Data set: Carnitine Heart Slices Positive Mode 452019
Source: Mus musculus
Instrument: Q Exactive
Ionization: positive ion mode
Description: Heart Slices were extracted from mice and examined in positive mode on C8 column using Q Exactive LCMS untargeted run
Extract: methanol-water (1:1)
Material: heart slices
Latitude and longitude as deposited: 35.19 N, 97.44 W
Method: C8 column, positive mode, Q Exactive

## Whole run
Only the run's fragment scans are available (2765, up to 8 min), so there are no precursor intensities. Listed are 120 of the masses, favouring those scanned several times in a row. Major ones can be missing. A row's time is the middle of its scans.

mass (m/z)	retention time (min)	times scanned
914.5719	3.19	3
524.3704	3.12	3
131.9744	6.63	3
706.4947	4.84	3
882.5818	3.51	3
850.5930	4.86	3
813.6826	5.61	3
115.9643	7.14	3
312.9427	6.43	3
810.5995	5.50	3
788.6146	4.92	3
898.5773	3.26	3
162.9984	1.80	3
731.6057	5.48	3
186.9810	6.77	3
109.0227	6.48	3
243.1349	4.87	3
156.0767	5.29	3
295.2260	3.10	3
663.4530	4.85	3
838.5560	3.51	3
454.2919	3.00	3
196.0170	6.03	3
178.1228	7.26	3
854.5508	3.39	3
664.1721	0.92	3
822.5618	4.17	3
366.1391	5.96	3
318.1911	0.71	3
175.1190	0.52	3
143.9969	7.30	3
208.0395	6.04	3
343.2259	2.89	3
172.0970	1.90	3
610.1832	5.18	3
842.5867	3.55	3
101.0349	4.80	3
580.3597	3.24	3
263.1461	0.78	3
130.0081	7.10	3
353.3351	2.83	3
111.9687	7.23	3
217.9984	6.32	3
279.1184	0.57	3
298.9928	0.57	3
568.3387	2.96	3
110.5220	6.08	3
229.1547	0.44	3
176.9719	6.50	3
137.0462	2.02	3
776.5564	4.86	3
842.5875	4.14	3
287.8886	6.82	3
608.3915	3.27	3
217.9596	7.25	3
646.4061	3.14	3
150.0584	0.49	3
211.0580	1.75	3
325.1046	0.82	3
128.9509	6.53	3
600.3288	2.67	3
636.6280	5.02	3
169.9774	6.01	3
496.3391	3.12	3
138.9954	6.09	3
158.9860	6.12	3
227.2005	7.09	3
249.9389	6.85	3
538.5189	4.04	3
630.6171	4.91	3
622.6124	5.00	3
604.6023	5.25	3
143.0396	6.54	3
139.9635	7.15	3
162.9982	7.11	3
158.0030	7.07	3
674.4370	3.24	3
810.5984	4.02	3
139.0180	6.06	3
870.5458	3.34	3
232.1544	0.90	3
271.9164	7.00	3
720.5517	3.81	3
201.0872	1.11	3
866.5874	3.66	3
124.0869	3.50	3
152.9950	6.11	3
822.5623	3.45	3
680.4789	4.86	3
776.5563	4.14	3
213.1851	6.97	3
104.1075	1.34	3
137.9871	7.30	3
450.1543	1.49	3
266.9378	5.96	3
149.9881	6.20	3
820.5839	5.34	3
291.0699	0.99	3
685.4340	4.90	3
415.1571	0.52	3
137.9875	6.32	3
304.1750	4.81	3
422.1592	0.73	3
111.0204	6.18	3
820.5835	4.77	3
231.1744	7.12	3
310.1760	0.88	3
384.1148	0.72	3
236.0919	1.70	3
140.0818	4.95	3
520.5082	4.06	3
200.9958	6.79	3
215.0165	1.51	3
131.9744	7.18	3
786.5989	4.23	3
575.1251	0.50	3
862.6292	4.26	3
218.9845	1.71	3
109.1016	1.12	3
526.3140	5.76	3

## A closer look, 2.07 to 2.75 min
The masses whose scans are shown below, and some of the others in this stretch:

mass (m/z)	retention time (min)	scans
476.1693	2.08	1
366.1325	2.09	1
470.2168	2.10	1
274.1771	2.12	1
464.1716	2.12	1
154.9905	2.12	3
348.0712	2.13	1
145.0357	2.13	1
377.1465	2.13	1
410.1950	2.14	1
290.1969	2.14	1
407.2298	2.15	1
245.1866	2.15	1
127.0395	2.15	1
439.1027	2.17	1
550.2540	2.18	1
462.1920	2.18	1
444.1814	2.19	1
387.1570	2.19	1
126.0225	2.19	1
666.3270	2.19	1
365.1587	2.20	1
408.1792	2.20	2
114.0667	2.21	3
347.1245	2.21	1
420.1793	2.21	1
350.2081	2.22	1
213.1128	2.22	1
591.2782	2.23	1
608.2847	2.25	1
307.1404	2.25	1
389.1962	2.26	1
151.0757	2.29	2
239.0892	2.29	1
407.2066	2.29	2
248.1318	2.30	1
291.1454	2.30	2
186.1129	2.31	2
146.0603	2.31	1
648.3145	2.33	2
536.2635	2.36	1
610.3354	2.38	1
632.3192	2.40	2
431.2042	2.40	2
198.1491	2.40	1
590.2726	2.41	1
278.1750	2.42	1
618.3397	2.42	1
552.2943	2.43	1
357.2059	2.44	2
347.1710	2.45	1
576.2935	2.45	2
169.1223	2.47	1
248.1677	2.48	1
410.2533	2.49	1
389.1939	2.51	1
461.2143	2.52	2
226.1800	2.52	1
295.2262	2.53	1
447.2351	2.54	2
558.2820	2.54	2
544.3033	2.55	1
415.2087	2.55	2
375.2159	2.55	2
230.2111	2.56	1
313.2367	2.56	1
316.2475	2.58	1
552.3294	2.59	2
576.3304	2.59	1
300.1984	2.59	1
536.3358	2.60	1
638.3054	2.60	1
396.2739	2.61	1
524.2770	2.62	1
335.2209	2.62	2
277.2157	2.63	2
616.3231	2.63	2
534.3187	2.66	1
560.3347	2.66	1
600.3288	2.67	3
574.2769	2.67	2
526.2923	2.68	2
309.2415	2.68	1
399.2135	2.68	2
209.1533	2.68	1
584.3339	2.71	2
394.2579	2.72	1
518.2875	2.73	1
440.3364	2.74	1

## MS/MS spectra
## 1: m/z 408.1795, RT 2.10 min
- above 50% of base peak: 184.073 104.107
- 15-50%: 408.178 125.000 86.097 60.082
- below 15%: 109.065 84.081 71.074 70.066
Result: Low-mass fragments fit 109.065 C7H9O+, 104.107 C5H14NO+, 86.097 C5H12N+, 84.081 C5H10N+, 70.066 C4H8N+, 60.082 C3H10N+.

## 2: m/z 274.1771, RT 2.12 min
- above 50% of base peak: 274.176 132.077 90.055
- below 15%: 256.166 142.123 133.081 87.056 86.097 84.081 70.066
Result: Candidate ion formulas, none certain: C12H24N3O4+, score 0.51. The first would be C12H23N3O4 as [M+H]+. If C12H24N3O4+: assigned product ions: 142.123 C8H16NO+, 132.077 C4H10N3O2+, 90.055 C3H8NO2+, 87.056 C3H7N2O+.

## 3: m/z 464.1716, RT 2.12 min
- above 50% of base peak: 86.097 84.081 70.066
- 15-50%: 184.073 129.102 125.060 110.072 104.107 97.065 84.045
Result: Low-mass fragments fit 110.072 C5H8N3+, 104.107 C5H14NO+, 97.065 C6H9O+, 86.097 C5H12N+, 84.081 C5H10N+, 84.045 C4H6NO+, 70.066 C4H8N+.

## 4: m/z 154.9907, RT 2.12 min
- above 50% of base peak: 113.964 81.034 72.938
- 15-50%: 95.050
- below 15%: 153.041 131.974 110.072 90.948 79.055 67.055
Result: Likely iron adduct ion: FeC4H7N2O+.

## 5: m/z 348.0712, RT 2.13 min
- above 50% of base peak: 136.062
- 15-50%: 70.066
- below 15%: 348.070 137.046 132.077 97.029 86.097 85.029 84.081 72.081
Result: Likely adenosine 5'-monophosphate, Nc1ncnc2c1ncn2C1OC(COP(=O)(O)O)C(O)C1O (C10H14N5O7P, [M+H]+). Likely class: Purine nucleotides.
Chance of each structure for C10H14N5O7P [M+H]+:
  adenosine 5'-monophosphate, Nc1ncnc2c1ncn2C1OC(COP(=O)(O)O)C(O)C1O 75%
  2'-Adenylic acid, Nc1ncnc2c1ncn2C1OC(CO)C(O)C1OP(=O)(O)O 3%
  none of these 22%
Peak formulas, by exact mass:
  348.070: C10H15N5O7P+ (precursor)
  137.046: C5H5N4O+
  132.077: C4H10N3O2+
  97.029: C5H5O2+
  86.097: C5H12N+
  85.029: C4H5O2+
  84.081: C5H10N+
  72.081: C4H10N+
  70.066: C4H8N+

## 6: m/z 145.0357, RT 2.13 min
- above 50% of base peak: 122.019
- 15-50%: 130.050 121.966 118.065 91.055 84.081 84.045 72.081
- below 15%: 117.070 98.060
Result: Low-mass fragments fit 84.045 C4H6NO+.

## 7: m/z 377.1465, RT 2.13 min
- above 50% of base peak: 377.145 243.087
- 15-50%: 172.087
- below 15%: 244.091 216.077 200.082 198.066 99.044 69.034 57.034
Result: Riboflavin, C17H20N4O6, [M+H]+, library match (level 2). SMILES Cc1cc2nc3c(=O)[nH]c(=O)nc-3n(CC(O)C(O)C(O)CO)c2cc1C. (Organoheterocyclic compounds / Pteridines and derivatives).
Peak formulas, by exact mass:
  377.145: C17H21N4O6+ (precursor)
  216.077: C11H10N3O2+
  200.082: C11H10N3O+
  198.066: C11H8N3O+
  172.087: C10H10N3+
  99.044: C5H7O2+
  69.034: C4H5O+
  57.034: C3H5O+

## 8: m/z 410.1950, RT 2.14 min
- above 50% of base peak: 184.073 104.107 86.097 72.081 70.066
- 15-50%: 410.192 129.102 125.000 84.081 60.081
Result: Low-mass fragments fit 104.107 C5H14NO+, 86.097 C5H12N+, 84.081 C5H10N+, 72.081 C4H10N+, 70.066 C4H8N+, 60.081 C3H10N+.

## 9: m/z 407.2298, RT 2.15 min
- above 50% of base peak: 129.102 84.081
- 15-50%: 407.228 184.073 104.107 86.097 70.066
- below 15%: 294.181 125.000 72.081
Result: Low-mass fragments fit 104.107 C5H14NO+, 86.097 C5H12N+, 84.081 C5H10N+, 72.081 C4H10N+, 70.066 C4H8N+.

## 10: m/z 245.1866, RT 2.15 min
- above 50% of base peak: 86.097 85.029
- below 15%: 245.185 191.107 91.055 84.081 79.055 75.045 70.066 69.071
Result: [M+H]+ of C12H24N2O3; a weak lead is H-Leu-Ile-OH, CCC(C)C(NC(=O)C(N)CC(C)C)C(=O)O or something close to it. Likely class: Carboxylic acids and derivatives. This scan alone may not settle the call.
Chance of each structure for C12H24N2O3 [M+H]+:
  H-Leu-Ile-OH, CCC(C)C(NC(=O)C(N)CC(C)C)C(=O)O 8%
  Leucylleucine, CC(C)CC(N)C(=O)NC(CC(C)C)C(=O)O 4%
  H-Ile-Leu-OH, CCC(C)C(N)C(=O)NC(CC(C)C)C(=O)O 4%
  Isoleucylisoleucine, CCC(C)C(N)C(=O)NC(C(=O)O)C(C)CC 3%
  none of these 81%
Peak formulas, by exact mass:
  245.185: C12H25N2O3+ (precursor)
  91.055: C7H7+
  86.097: C5H12N+
  85.029: C4H5O2+
  84.081: C5H10N+
  79.055: C6H7+
  75.045: C3H7O2+
  70.066: C4H8N+
  69.071: C5H9+

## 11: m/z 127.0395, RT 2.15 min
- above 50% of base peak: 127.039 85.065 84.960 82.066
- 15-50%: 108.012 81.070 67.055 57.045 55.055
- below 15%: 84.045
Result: Ion formula probably C6H7O3+. The call may need more than this one scan. Much of the strong signal is not assigned to this ion.

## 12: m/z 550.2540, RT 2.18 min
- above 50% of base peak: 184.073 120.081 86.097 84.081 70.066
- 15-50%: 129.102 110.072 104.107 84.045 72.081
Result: Candidate ion formulas, none certain: C30H36N3O7+, score 0.16. Low-mass fragments fit 120.081 C8H10N+, 110.072 C5H8N3+, 104.107 C5H14NO+, 86.097 C5H12N+, 84.081 C5H10N+, 84.045 C4H6NO+, 72.081 C4H10N+, 70.066 C4H8N+.

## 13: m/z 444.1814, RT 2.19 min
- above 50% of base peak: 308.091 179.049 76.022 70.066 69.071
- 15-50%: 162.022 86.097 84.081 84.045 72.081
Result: C19H30N3O7S+; most likely C19H29N3O7S as [M+H]+. No structure assigned.
Chance of each structure for C19H29N3O7S [M+H]+:
  CCCCC=CC=CC(=O)NC(CCC(=O)NC(CS)C(=O)NCC(=O)O)C(=O)O (in silico) 20%
  none of these 80%
Peak formulas, by exact mass:
  308.091: C10H18N3O6S+
  179.049: C5H11N2O3S+
  162.022: C5H8NO3S+
  86.097: C5H12N+
  84.081: C5H10N+
  84.045: C4H6NO+
  76.022: C2H6NS+
  72.081: C4H10N+
  70.066: C4H8N+
  69.071: C5H9+

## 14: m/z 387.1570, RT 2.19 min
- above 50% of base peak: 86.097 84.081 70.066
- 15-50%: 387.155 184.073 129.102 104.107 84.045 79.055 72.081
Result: Candidate ion formulas, none certain: C20H24ClN4O2+, score 0.36. Low-mass fragments fit 104.107 C5H14NO+, 86.097 C5H12N+, 84.081 C5H10N+, 84.045 C4H6NO+, 79.055 C6H7+, 72.081 C4H10N+, 70.066 C4H8N+.

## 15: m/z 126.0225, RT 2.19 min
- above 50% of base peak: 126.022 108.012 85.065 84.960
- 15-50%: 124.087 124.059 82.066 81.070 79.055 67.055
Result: The ion is C2H8NO3S+. Much of the strong signal is not assigned to this ion.

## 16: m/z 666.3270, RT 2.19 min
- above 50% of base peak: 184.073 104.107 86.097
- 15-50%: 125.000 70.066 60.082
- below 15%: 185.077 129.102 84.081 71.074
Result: Low-mass fragments fit 104.107 C5H14NO+, 86.097 C5H12N+, 84.081 C5H10N+, 70.066 C4H8N+, 60.082 C3H10N+.

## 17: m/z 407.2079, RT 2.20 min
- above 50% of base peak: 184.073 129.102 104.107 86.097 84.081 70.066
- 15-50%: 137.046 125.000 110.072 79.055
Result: Low-mass fragments fit 110.072 C5H8N3+, 104.107 C5H14NO+, 86.097 C5H12N+, 84.081 C5H10N+, 79.055 C6H7+, 70.066 C4H8N+.

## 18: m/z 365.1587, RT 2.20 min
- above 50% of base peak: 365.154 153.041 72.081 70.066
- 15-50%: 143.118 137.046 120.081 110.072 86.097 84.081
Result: Low-mass fragments fit 120.081 C8H10N+, 110.072 C5H8N3+, 86.097 C5H12N+, 84.081 C5H10N+, 72.081 C4H10N+, 70.066 C4H8N+.

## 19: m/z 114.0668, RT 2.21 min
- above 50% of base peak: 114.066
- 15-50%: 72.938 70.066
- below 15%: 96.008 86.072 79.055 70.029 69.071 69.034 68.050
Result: Precursor loses CO to 86.072. Low-mass fragments fit 70.066 C4H8N+, 70.029 C3H4NO+, 69.071 C5H9+, 69.034 C4H5O+, 68.050 C4H6N+.

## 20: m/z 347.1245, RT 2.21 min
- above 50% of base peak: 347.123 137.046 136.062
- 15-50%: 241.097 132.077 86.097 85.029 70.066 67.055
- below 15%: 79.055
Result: Low-mass fragments fit 86.097 C5H12N+, 85.029 C4H5O2+, 79.055 C6H7+, 70.066 C4H8N+, 67.055 C5H7+.

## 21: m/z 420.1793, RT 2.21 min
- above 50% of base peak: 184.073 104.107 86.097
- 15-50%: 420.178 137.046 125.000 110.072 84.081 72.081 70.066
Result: Low-mass fragments fit 110.072 C5H8N3+, 104.107 C5H14NO+, 86.097 C5H12N+, 84.081 C5H10N+, 72.081 C4H10N+, 70.066 C4H8N+.

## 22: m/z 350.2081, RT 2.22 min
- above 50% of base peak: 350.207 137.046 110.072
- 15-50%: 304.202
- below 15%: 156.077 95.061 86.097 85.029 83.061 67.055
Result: Low-mass fragments fit 156.077 C6H10N3O2+, 110.072 C5H8N3+, 95.061 C5H7N2+, 86.097 C5H12N+, 85.029 C4H5O2+, 83.061 C4H7N2+, 67.055 C5H7+.

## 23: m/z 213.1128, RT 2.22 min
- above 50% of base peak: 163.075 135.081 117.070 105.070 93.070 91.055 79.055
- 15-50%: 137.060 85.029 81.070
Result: Precursor loses C5H8O4 to 81.070. Low-mass fragments fit 105.070 C8H9+, 93.070 C7H9+, 91.055 C7H7+, 85.029 C4H5O2+, 81.070 C6H9+, 79.055 C6H7+.

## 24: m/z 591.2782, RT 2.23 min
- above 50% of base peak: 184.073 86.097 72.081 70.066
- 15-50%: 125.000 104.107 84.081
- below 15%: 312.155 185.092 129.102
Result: Low-mass fragments fit 104.107 C5H14NO+, 86.097 C5H12N+, 84.081 C5H10N+, 72.081 C4H10N+, 70.066 C4H8N+.

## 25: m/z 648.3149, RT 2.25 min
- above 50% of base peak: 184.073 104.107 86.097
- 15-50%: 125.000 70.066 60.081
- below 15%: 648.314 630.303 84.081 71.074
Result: Low-mass fragments fit 104.107 C5H14NO+, 86.097 C5H12N+, 84.081 C5H10N+, 70.066 C4H8N+, 60.081 C3H10N+.

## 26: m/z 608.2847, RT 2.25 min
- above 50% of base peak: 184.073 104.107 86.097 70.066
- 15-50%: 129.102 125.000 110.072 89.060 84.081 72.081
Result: Low-mass fragments fit 110.072 C5H8N3+, 104.107 C5H14NO+, 89.060 C4H9O2+, 86.097 C5H12N+, 84.081 C5H10N+, 72.081 C4H10N+, 70.066 C4H8N+.

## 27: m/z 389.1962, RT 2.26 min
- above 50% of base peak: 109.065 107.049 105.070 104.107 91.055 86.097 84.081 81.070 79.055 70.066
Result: Candidate ion formulas, none certain: C23H25N4O2+, score 0.51. The first would be C23H24N4O2 as [M+H]+. If C23H25N4O2+: assigned ions: 109.065 C7H9O+, 107.049 C7H7O+, 105.070 C8H9+, 104.107 C5H14NO+, 91.055 C7H7+, 86.097 C5H12N+, 84.081 C5H10N+, 81.070 C6H9+, 79.055 C6H7+, 70.066 C4H8N+.

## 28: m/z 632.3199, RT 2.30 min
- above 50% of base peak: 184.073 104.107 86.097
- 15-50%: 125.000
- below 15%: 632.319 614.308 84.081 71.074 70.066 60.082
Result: Low-mass fragments fit 104.107 C5H14NO+, 86.097 C5H12N+, 84.081 C5H10N+, 70.066 C4H8N+, 60.082 C3H10N+.

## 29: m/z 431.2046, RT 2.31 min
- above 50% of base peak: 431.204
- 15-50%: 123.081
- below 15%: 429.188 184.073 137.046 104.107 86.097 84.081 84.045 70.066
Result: Low-mass fragments fit 104.107 C5H14NO+, 86.097 C5H12N+, 84.081 C5H10N+, 84.045 C4H6NO+, 70.066 C4H8N+.

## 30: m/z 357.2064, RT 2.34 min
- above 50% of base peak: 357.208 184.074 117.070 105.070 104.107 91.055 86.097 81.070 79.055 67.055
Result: Low-mass fragments fit 117.070 C9H9+, 105.070 C8H9+, 104.107 C5H14NO+, 91.055 C7H7+, 86.097 C5H12N+, 81.070 C6H9+, 79.055 C6H7+, 67.055 C5H7+.

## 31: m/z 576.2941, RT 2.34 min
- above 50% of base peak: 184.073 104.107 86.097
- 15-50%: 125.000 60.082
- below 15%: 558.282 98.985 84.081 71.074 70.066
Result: Low-mass fragments fit 104.107 C5H14NO+, 86.097 C5H12N+, 84.081 C5H10N+, 70.066 C4H8N+, 60.082 C3H10N+.

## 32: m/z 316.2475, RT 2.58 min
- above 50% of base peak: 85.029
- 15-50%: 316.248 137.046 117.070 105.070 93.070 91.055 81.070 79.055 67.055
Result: Ion formula probably C17H34NO4+.
Peak formulas, by exact mass:
  316.248: C17H34NO4+ (precursor)
  117.070: C9H9+
  105.070: C8H9+
  93.070: C7H9+
  91.055: C7H7+
  85.029: C4H5O2+
  81.070: C6H9+
  79.055: C6H7+
  67.055: C5H7+

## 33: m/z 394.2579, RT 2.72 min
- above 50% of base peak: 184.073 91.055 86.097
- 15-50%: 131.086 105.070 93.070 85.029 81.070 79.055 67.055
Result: [M+H]+ of CAR 15:4;O, C22H35NO5 (rule-based lipid annotation). Only the carbons, unsaturation and extra oxygens of the chain are known.
Peak formulas, by exact mass:
  131.086: C10H11+
  105.070: C8H9+
  93.070: C7H9+
  91.055: C7H7+
  86.097: C5H12N+
  85.029: C4H5O2+
  81.070: C6H9+
  79.055: C6H7+
  67.055: C5H7+

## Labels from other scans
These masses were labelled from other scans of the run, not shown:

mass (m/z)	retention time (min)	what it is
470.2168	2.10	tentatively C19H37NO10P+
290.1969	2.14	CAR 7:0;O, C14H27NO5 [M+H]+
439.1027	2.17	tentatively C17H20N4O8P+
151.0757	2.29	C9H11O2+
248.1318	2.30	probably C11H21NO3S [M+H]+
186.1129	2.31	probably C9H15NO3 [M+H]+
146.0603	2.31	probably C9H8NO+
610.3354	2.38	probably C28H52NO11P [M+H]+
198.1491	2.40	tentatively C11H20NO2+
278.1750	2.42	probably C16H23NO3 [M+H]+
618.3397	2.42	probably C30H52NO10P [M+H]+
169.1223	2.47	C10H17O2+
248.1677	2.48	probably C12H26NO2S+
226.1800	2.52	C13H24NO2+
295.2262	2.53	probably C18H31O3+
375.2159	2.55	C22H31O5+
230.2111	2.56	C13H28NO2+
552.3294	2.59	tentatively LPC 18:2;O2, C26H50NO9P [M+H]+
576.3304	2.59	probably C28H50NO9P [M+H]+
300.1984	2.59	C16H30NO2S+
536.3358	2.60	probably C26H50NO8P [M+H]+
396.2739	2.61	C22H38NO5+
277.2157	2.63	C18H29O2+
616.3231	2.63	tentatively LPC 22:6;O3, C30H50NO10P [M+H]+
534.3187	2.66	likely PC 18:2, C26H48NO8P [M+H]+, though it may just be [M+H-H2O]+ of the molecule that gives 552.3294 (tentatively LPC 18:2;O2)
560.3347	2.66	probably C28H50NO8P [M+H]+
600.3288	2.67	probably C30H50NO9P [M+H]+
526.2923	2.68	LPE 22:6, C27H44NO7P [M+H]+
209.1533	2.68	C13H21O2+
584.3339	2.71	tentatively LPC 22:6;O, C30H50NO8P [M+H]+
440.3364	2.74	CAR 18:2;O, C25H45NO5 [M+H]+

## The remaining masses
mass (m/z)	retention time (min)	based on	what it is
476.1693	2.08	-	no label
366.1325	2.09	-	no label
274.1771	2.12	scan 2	no label
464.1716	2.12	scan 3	no label
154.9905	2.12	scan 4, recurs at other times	probably an iron adduct ion (perhaps background, or a peak's tail)
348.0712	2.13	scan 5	likely adenosine 5'-monophosphate, C10H14N5O7P [M+H]+
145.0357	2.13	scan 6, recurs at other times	no label (perhaps background, or a peak's tail)
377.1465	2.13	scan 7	putatively Riboflavin, C17H20N4O6 [M+H]+
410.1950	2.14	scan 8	no label
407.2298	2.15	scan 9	no label
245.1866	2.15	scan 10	tentatively H-Leu-Ile-OH or an isomer, C12H24N2O3 [M+H]+
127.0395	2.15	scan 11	tentatively C6H7O3+ (the spectrum may be mixed)
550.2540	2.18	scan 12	no label
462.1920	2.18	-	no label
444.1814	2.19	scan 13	probably C19H29N3O7S [M+H]+
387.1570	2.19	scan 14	no label
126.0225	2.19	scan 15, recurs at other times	probably C2H8NO3S+ (the spectrum may be mixed) (perhaps background, or a peak's tail)
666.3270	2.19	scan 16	no label
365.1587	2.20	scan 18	no label
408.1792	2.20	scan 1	no label
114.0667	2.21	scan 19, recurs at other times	no label (perhaps background, or a peak's tail)
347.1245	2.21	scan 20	no label
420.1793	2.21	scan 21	no label
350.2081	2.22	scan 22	no label
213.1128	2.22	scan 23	no label
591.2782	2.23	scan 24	no label
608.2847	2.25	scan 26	no label
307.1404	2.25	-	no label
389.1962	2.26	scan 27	no label
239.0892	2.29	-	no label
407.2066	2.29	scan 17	no label
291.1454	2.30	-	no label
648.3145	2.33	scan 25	no label
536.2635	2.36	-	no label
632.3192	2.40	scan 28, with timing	probably [M+Na]+ of the molecule that gives 610.3354 (C28H52NO11P)
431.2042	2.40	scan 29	no label
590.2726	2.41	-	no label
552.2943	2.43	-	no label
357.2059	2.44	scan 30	no label
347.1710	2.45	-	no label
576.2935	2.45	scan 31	no label
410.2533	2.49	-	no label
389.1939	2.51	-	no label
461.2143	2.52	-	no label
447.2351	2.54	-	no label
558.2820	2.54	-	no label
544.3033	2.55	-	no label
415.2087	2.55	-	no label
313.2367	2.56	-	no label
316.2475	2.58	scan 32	tentatively C17H34NO4+
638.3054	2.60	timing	probably [M+Na]+ of the molecule that gives 616.3231 (tentatively LPC 22:6;O3)
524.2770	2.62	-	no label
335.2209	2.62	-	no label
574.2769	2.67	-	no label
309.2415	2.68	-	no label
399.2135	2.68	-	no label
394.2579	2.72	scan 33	CAR 15:4;O, C22H35NO5 [M+H]+
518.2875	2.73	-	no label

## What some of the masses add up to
- At 2.38 min, 2 masses probably come from one molecule, C28H52NO11P: 610.3354 [M+H]+ and 632.3192 [M+Na]+.
- At 2.63 min, 2 masses probably come from one molecule, tentatively LPC 22:6;O3 (C30H50NO10P): 616.3231 [M+H]+ and 638.3054 [M+Na]+.